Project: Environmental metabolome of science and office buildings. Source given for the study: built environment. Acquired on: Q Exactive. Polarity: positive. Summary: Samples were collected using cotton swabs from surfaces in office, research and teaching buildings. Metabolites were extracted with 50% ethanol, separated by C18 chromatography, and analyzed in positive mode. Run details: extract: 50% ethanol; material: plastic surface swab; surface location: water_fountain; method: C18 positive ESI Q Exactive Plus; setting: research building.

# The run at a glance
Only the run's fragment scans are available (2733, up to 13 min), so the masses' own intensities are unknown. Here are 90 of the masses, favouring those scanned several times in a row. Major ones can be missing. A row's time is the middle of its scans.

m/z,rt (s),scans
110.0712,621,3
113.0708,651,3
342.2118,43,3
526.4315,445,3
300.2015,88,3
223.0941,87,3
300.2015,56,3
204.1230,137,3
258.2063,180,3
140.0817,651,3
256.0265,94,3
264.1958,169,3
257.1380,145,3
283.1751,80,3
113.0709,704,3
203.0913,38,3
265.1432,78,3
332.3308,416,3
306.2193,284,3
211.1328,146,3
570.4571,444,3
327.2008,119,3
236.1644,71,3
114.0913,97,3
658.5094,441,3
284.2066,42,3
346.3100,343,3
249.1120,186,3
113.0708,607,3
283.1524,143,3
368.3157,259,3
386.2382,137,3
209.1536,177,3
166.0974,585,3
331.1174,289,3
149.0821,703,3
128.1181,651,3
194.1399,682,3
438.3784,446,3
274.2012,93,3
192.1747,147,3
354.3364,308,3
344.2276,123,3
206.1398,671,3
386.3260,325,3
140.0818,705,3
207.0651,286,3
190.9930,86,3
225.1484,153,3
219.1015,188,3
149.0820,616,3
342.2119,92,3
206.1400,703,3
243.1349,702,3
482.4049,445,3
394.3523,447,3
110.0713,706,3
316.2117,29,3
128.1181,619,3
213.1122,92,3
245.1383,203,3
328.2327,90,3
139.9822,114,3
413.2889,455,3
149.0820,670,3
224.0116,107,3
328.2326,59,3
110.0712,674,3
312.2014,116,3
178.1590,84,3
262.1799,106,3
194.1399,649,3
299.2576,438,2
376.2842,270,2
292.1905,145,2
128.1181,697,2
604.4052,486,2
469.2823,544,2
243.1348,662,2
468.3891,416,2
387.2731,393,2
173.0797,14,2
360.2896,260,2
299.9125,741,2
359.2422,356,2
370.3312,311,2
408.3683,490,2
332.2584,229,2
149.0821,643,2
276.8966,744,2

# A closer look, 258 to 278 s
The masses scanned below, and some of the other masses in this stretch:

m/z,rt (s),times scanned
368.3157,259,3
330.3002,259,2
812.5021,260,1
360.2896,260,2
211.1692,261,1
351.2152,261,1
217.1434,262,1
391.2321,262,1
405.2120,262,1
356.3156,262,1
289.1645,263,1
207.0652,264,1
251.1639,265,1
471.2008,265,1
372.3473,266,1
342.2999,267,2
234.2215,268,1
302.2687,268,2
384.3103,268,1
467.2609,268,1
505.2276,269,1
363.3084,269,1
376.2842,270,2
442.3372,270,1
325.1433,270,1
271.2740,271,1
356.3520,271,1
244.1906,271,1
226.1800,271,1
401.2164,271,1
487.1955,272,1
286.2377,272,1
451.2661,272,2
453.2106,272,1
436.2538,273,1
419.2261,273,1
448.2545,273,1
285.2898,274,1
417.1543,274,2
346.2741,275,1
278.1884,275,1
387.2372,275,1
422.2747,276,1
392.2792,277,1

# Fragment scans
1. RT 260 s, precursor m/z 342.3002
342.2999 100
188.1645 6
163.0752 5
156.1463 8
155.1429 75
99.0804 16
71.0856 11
Best ion formula, uncertain: C20H40NO3+. (p = 0.64).
Peaks:
- m/z 71.0856 C5H11+
- m/z 99.0804 C6H11O+
- m/z 155.1429 C10H19O+
- m/z 188.1645 C10H22NO2+
- m/z 342.2999 C20H40NO3+ (precursor)

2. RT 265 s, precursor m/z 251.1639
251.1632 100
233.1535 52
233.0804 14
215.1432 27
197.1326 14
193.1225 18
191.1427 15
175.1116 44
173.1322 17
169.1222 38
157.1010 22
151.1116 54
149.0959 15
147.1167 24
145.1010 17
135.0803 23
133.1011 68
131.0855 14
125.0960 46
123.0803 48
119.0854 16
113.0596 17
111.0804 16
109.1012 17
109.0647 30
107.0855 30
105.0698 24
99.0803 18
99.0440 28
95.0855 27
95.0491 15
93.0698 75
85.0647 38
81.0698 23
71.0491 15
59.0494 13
Composition C15H23O3+; not identified further. (p = 1.00).
Peaks:
- m/z 59.0494 C3H7O+
- m/z 71.0491 C4H7O+
- m/z 81.0698 C6H9+
- m/z 85.0647 C5H9O+
- m/z 93.0698 C7H9+
- m/z 95.0491 C6H7O+
- m/z 95.0855 C7H11+
- m/z 99.0440 C5H7O2+
- m/z 99.0803 C6H11O+
- m/z 105.0698 C8H9+
- m/z 107.0855 C8H11+
- m/z 109.0647 C7H9O+
- m/z 109.1012 C8H13+
- m/z 111.0804 C7H11O+
- m/z 113.0596 C6H9O2+
- m/z 119.0854 C9H11+
- m/z 123.0803 C8H11O+
- m/z 125.0960 C8H13O+
- m/z 131.0855 C10H11+
- m/z 133.1011 C10H13+
- m/z 135.0803 C9H11O+
- m/z 145.1010 C11H13+
- m/z 147.1167 C11H15+
- m/z 149.0959 C10H13O+
- m/z 151.1116 C10H15O+
- m/z 157.1010 C12H13+
- m/z 169.1222 C10H17O2+ (loss of C5H6O)
- m/z 173.1322 C13H17+ (loss of C2H6O3)
- m/z 175.1116 C12H15O+ (loss of C3H8O2)
- m/z 191.1427 C13H19O+ (loss of C2H4O2)
- m/z 193.1225 C12H17O2+ (loss of C3H6O)
- m/z 197.1326 C15H17+ (loss of 3 H2O)
- m/z 215.1432 C15H19O+ (loss of 2 H2O)
- m/z 233.1535 C15H21O2+ (loss of H2O)
- m/z 251.1632 C15H23O3+ (precursor)

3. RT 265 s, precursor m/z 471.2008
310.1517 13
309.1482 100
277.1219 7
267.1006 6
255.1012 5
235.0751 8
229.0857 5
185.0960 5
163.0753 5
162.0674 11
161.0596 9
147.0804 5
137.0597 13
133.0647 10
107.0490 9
Best ion formula, uncertain: C26H31O8+. (p = 0.75).
Peaks:
- m/z 107.0490 C7H7O+
- m/z 133.0647 C9H9O+
- m/z 137.0597 C8H9O2+
- m/z 147.0804 C10H11O+
- m/z 161.0596 C10H9O2+
- m/z 162.0674 C10H10O2+•
- m/z 163.0753 C10H11O2+
- m/z 185.0960 C13H13O+
- m/z 229.0857 C14H13O3+
- m/z 235.0751 C16H11O2+
- m/z 255.1012 C16H15O3+
- m/z 267.1006 C17H15O3+
- m/z 277.1219 C19H17O2+
- m/z 309.1482 C20H21O3+

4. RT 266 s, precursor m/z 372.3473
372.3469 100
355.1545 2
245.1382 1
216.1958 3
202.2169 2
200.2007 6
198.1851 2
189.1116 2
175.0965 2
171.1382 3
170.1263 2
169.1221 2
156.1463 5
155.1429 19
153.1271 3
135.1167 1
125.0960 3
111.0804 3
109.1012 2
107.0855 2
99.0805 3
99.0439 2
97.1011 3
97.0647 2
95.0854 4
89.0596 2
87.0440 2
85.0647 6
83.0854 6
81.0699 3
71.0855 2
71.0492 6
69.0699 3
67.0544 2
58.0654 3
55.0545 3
Best ion formula, uncertain: C22H46NO3+. (p = 0.65).
Peaks:
- m/z 55.0545 C4H7+
- m/z 58.0654 C3H8N+
- m/z 67.0544 C5H7+
- m/z 69.0699 C5H9+
- m/z 71.0492 C4H7O+
- m/z 71.0855 C5H11+
- m/z 81.0699 C6H9+
- m/z 83.0854 C6H11+
- m/z 85.0647 C5H9O+
- m/z 87.0440 C4H7O2+
- m/z 95.0854 C7H11+
- m/z 97.0647 C6H9O+
- m/z 97.1011 C7H13+
- m/z 99.0439 C5H7O2+
- m/z 99.0805 C6H11O+
- m/z 107.0855 C8H11+
- m/z 109.1012 C8H13+
- m/z 111.0804 C7H11O+
- m/z 125.0960 C8H13O+
- m/z 135.1167 C10H15+
- m/z 153.1271 C10H17O+
- m/z 155.1429 C10H19O+
- m/z 169.1221 C10H17O2+
- m/z 171.1382 C10H19O2+
- m/z 198.1851 C12H24NO+
- m/z 200.2007 C12H26NO+
- m/z 202.2169 C12H28NO+
- m/z 216.1958 C12H26NO2+
- m/z 372.3469 C22H46NO3+ (precursor)

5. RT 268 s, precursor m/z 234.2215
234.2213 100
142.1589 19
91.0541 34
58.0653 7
Likely formula C16H27N ([M+H]+, ion C16H28N+). (p = 0.94).
Peaks:
- m/z 58.0653 C3H8N+
- m/z 91.0541 C7H7+
- m/z 142.1589 C9H20N+ (loss of C7H8)
- m/z 234.2213 C16H28N+ (precursor)

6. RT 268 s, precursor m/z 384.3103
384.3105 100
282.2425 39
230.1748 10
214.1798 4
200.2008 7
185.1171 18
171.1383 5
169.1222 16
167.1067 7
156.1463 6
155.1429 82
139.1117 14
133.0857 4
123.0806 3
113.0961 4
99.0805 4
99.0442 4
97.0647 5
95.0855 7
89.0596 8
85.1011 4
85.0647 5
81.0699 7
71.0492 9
Best ion formula, uncertain: C22H42NO4+. (p = 0.86).
Peaks:
- m/z 71.0492 C4H7O+
- m/z 81.0699 C6H9+
- m/z 85.0647 C5H9O+
- m/z 85.1011 C6H13+
- m/z 95.0855 C7H11+
- m/z 97.0647 C6H9O+
- m/z 99.0442 C5H7O2+
- m/z 99.0805 C6H11O+
- m/z 113.0961 C7H13O+
- m/z 123.0806 C8H11O+
- m/z 139.1117 C9H15O+
- m/z 155.1429 C10H19O+
- m/z 167.1067 C10H15O2+
- m/z 169.1222 C10H17O2+
- m/z 171.1383 C10H19O2+
- m/z 185.1171 C10H17O3+
- m/z 200.2008 C12H26NO+
- m/z 214.1798 C12H24NO2+
- m/z 230.1748 C12H24NO3+
- m/z 282.2425 C17H32NO2+
- m/z 384.3105 C22H42NO4+ (precursor)

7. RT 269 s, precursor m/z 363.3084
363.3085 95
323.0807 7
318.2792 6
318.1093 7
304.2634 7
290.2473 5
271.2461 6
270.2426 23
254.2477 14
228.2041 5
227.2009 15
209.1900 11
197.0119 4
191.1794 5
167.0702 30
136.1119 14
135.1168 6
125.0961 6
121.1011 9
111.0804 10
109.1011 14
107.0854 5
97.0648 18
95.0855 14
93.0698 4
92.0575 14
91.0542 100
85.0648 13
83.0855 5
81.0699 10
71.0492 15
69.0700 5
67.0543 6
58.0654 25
Best ion formula, uncertain: C23H40NO2+. What was isolated is the M+1 isotope of that ion. (p = 0.61)

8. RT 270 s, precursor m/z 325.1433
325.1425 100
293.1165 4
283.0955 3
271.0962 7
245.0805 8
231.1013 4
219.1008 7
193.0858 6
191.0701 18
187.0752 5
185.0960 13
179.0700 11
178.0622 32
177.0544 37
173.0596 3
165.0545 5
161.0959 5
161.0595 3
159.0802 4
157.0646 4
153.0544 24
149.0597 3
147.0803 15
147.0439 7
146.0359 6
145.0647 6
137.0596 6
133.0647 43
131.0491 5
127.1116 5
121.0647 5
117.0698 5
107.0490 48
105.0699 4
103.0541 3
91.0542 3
Composition C20H21O4+; not identified further. (p = 0.99).
Peaks:
- m/z 91.0542 C7H7+
- m/z 103.0541 C8H7+
- m/z 105.0699 C8H9+
- m/z 107.0490 C7H7O+
- m/z 117.0698 C9H9+
- m/z 121.0647 C8H9O+
- m/z 127.1116 C8H15O+
- m/z 131.0491 C9H7O+
- m/z 133.0647 C9H9O+
- m/z 137.0596 C8H9O2+
- m/z 145.0647 C10H9O+
- m/z 146.0359 C9H6O2+•
- m/z 147.0439 C9H7O2+
- m/z 147.0803 C10H11O+
- m/z 149.0597 C9H9O2+
- m/z 153.0544 C8H9O3+
- m/z 157.0646 C11H9O+
- m/z 159.0802 C11H11O+
- m/z 161.0595 C10H9O2+
- m/z 161.0959 C11H13O+
- m/z 165.0545 C9H9O3+
- m/z 173.0596 C11H9O2+
- m/z 177.0544 C10H9O3+
- m/z 178.0622 C10H10O3+•
- m/z 179.0700 C10H11O3+
- m/z 185.0960 C13H13O+
- m/z 187.0752 C12H11O2+
- m/z 191.0701 C11H11O3+
- m/z 193.0858 C11H13O3+
- m/z 219.1008 C13H15O3+
- m/z 231.1013 C14H15O3+ (loss of C6H6O)
- m/z 245.0805 C14H13O4+ (loss of C6H8)
- m/z 271.0962 C16H15O4+ (loss of C4H6)
- m/z 283.0955 C17H15O4+ (loss of C3H6)
- m/z 293.1165 C19H17O3+ (loss of CH4O)
- m/z 325.1425 C20H21O4+ (precursor)

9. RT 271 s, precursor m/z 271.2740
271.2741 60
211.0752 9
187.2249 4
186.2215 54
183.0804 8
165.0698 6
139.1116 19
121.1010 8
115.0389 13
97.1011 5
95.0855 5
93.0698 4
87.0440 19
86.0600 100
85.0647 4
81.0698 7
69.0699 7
Best ion formula, uncertain: C16H35N2O+. (p = 0.79).
Possible structures for C16H35N2O [M]+ (probability):
- CCCCCCCCCC[N+](C)(C)CCNC(C)=O (in silico) 11%
- not listed 89%
Peaks:
- m/z 69.0699 C5H9+
- m/z 81.0698 C6H9+
- m/z 85.0647 C5H9O+
- m/z 86.0600 C4H8NO+
- m/z 93.0698 C7H9+
- m/z 95.0855 C7H11+
- m/z 97.1011 C7H13+
- m/z 121.1010 C9H13+
- m/z 139.1116 C9H15O+
- m/z 186.2215 C12H28N+ (loss of C4H7NO)
- m/z 271.2741 C16H35N2O+ (precursor)

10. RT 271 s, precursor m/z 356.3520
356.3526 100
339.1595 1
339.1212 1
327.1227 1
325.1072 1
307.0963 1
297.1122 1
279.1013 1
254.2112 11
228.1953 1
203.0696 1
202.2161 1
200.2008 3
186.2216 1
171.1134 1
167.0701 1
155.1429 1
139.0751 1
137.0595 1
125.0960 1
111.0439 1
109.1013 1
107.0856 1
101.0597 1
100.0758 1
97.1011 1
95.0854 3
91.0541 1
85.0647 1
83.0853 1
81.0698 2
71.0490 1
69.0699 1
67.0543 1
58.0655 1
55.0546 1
Best ion formula, uncertain: C22H46NO2+.

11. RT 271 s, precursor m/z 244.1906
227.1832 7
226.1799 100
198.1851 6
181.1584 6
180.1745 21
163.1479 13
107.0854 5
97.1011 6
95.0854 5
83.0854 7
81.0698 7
Likely formula C13H25NO3 ([M+H]+, ion C13H26NO3+). (p = 0.99). Likely class: Fatty Acyls.
Possible structures for C13H25NO3 [M+H]+ (probability):
- 13-amino-13-oxotridecanoic acid, NC(=O)CCCCCCCCCCCC(=O)O (in silico) 21%
- not listed 79%
Peaks:
- m/z 81.0698 C6H9+
- m/z 83.0854 C6H11+
- m/z 95.0854 C7H11+
- m/z 97.1011 C7H13+
- m/z 107.0854 C8H11+
- m/z 163.1479 C12H19+
- m/z 180.1745 C12H22N+ (loss of CH2O2 + H2O)
- m/z 181.1584 C12H21O+ (loss of CH5NO2)
- m/z 198.1851 C12H24NO+ (loss of CH2O2)
- m/z 226.1799 C13H24NO2+ (loss of H2O)

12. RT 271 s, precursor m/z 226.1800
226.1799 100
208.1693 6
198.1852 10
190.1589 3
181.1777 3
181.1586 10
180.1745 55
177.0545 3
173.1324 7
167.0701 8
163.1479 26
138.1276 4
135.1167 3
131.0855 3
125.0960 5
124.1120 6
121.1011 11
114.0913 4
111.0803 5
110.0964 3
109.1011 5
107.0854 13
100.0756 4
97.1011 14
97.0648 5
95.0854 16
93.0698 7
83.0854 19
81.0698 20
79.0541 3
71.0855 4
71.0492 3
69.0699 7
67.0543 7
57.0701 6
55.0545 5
Composition C13H24NO2+; not identified further. (p = 1.00).
Peaks:
- m/z 55.0545 C4H7+
- m/z 57.0701 C4H9+
- m/z 67.0543 C5H7+
- m/z 69.0699 C5H9+
- m/z 71.0492 C4H7O+
- m/z 71.0855 C5H11+
- m/z 79.0541 C6H7+
- m/z 81.0698 C6H9+
- m/z 83.0854 C6H11+
- m/z 93.0698 C7H9+
- m/z 95.0854 C7H11+
- m/z 97.0648 C6H9O+
- m/z 97.1011 C7H13+
- m/z 100.0756 C5H10NO+
- m/z 107.0854 C8H11+
- m/z 109.1011 C8H13+
- m/z 110.0964 C7H12N+
- m/z 111.0803 C7H11O+
- m/z 114.0913 C6H12NO+
- m/z 121.1011 C9H13+
- m/z 124.1120 C8H14N+
- m/z 125.0960 C8H13O+
- m/z 131.0855 C10H11+
- m/z 135.1167 C10H15+ (loss of C3H9NO2)
- m/z 138.1276 C9H16N+ (loss of C4H8O2)
- m/z 163.1479 C12H19+ (loss of CH5NO2)
- m/z 173.1324 C13H17+ (loss of 2 H2O + NH3)
- m/z 180.1745 C12H22N+ (loss of CH2O2)
- m/z 181.1586 C12H21O+ (loss of CH3NO)
- m/z 190.1589 C13H20N+ (loss of 2 H2O)
- m/z 198.1852 C12H24NO+ (loss of CO)
- m/z 208.1693 C13H22NO+ (loss of H2O)
- m/z 226.1799 C13H24NO2+ (precursor)

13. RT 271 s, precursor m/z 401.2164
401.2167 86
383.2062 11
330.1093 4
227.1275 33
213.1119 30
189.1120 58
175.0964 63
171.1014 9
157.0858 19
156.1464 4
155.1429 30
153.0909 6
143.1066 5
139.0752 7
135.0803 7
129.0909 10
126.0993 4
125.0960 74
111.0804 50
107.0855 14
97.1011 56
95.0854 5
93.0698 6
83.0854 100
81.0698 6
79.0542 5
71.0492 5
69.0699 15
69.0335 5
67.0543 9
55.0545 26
Best ion formula, uncertain: C20H33O8+. (p = 0.70).
Peaks:
- m/z 55.0545 C4H7+
- m/z 67.0543 C5H7+
- m/z 69.0335 C4H5O+
- m/z 69.0699 C5H9+
- m/z 71.0492 C4H7O+
- m/z 79.0542 C6H7+
- m/z 81.0698 C6H9+
- m/z 83.0854 C6H11+
- m/z 93.0698 C7H9+
- m/z 95.0854 C7H11+
- m/z 97.1011 C7H13+
- m/z 107.0855 C8H11+
- m/z 111.0804 C7H11O+
- m/z 125.0960 C8H13O+
- m/z 129.0909 C7H13O2+
- m/z 135.0803 C9H11O+
- m/z 139.0752 C8H11O2+
- m/z 143.1066 C8H15O2+
- m/z 153.0909 C9H13O2+
- m/z 155.1429 C10H19O+
- m/z 157.0858 C8H13O3+
- m/z 171.1014 C9H15O3+
- m/z 175.0964 C8H15O4+
- m/z 189.1120 C9H17O4+
- m/z 213.1119 C11H17O4+
- m/z 227.1275 C12H19O4+
- m/z 383.2062 C20H31O7+ (loss of H2O)
- m/z 401.2167 C20H33O8+ (precursor)

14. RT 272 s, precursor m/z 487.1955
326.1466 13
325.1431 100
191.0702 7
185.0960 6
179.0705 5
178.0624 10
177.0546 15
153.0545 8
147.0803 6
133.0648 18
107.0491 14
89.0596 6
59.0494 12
Formula only (level 4): ion C26H31O9+; adduct uncertain.
Peaks:
- m/z 59.0494 C3H7O+
- m/z 89.0596 C4H9O2+
- m/z 107.0491 C7H7O+
- m/z 133.0648 C9H9O+
- m/z 147.0803 C10H11O+
- m/z 153.0545 C8H9O3+
- m/z 177.0546 C10H9O3+
- m/z 179.0705 C10H11O3+
- m/z 185.0960 C13H13O+
- m/z 191.0702 C11H11O3+
- m/z 325.1431 C20H21O4+

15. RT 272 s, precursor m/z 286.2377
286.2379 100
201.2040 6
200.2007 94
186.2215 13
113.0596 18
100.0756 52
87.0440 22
Likely formula C16H31NO3 ([M+H]+, ion C16H32NO3+). (p = 0.72).
Peaks:
- m/z 87.0440 C4H7O2+
- m/z 100.0756 C5H10NO+
- m/z 113.0596 C6H9O2+
- m/z 186.2215 C12H28N+
- m/z 200.2007 C12H26NO+ (loss of C4H6O2)
- m/z 286.2379 C16H32NO3+ (precursor)

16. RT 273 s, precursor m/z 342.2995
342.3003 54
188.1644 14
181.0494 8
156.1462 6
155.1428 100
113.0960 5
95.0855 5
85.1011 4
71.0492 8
Best ion formula, uncertain: C20H40NO3+. (p = 0.64).
Peaks:
- m/z 71.0492 C4H7O+
- m/z 85.1011 C6H13+
- m/z 95.0855 C7H11+
- m/z 113.0960 C7H13O+
- m/z 155.1428 C10H19O+
- m/z 188.1644 C10H22NO2+
- m/z 342.3003 C20H40NO3+ (precursor)

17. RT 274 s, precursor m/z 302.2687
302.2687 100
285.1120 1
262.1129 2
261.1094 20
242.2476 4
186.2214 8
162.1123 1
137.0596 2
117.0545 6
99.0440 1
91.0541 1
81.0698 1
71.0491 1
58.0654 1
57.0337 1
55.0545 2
Neutral losses: C2H4O2 to 242.2476. Small ions: 162.1123 C7H16NO3+, 117.0545 C5H9O3+, 99.0440 C5H7O2+, 71.0491 C4H7O+, 58.0654 C3H8N+, 57.0337 C3H5O+, 55.0545 C4H7+.

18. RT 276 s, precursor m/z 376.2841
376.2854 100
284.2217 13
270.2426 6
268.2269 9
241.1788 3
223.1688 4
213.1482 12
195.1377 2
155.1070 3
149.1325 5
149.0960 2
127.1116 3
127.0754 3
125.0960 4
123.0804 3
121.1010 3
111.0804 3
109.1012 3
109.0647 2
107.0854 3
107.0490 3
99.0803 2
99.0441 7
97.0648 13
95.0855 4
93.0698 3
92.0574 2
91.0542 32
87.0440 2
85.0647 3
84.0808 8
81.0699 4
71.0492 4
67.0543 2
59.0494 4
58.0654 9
Composition C23H38NO3+; not identified further. (p = 0.97).
Peaks:
- m/z 58.0654 C3H8N+
- m/z 59.0494 C3H7O+
- m/z 67.0543 C5H7+
- m/z 71.0492 C4H7O+
- m/z 81.0699 C6H9+
- m/z 84.0808 C5H10N+
- m/z 85.0647 C5H9O+
- m/z 87.0440 C4H7O2+
- m/z 91.0542 C7H7+
- m/z 93.0698 C7H9+
- m/z 95.0855 C7H11+
- m/z 97.0648 C6H9O+
- m/z 99.0441 C5H7O2+
- m/z 99.0803 C6H11O+
- m/z 107.0490 C7H7O+
- m/z 107.0854 C8H11+
- m/z 109.0647 C7H9O+
- m/z 109.1012 C8H13+
- m/z 111.0804 C7H11O+
- m/z 121.1010 C9H13+
- m/z 123.0804 C8H11O+
- m/z 125.0960 C8H13O+
- m/z 127.0754 C7H11O2+
- m/z 127.1116 C8H15O+
- m/z 149.0960 C10H13O+
- m/z 149.1325 C11H17+
- m/z 155.1070 C9H15O2+
- m/z 195.1377 C12H19O2+
- m/z 213.1482 C12H21O3+
- m/z 223.1688 C14H23O2+
- m/z 241.1788 C14H25O3+
- m/z 268.2269 C16H30NO2+
- m/z 270.2426 C16H32NO2+
- m/z 284.2217 C16H30NO3+ (loss of C7H8)
- m/z 376.2854 C23H38NO3+ (precursor)

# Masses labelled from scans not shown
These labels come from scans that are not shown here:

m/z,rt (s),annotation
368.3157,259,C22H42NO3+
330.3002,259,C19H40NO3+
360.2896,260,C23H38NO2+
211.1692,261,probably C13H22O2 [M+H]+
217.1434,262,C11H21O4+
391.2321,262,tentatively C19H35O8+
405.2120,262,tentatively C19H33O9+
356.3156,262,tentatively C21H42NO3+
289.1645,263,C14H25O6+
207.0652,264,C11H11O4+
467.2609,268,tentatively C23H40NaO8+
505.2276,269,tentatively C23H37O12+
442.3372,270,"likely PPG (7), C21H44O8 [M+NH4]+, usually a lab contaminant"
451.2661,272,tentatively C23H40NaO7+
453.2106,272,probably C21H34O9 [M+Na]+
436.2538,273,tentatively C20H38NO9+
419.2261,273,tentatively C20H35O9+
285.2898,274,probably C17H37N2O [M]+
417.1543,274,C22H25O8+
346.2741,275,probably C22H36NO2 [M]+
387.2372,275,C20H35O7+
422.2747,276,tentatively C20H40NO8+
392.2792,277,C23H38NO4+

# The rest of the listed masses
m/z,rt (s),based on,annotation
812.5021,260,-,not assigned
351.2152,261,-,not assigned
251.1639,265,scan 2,C15H23O3+
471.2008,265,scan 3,tentatively C26H31O8+
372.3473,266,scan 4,tentatively C22H46NO3+
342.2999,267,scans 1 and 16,tentatively C20H40NO3+
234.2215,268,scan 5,probably C16H27N [M+H]+
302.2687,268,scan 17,not assigned
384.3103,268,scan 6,tentatively C22H42NO4+
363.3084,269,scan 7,perhaps an isotope peak of C23H40NO2+
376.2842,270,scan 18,C23H38NO3+
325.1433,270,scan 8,C20H21O4+
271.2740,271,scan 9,tentatively C16H35N2O+
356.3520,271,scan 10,tentatively C22H46NO2+
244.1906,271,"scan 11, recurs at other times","probably C13H25NO3 [M+H]+ (perhaps background, or a peak's tail)"
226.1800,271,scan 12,C13H24NO2+
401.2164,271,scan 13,tentatively C20H33O8+
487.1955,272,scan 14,C26H31O9+
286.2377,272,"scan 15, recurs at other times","probably C16H31NO3 [M+H]+ (perhaps background, or a peak's tail)"
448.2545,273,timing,probably [M+NH4]+ of the molecule that gives 453.2106 (C21H34O9)
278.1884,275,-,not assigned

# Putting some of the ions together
- At 272 s, 2 masses probably come from one molecule, C21H34O9: 453.2106 [M+Na]+ and 448.2545 [M+NH4]+.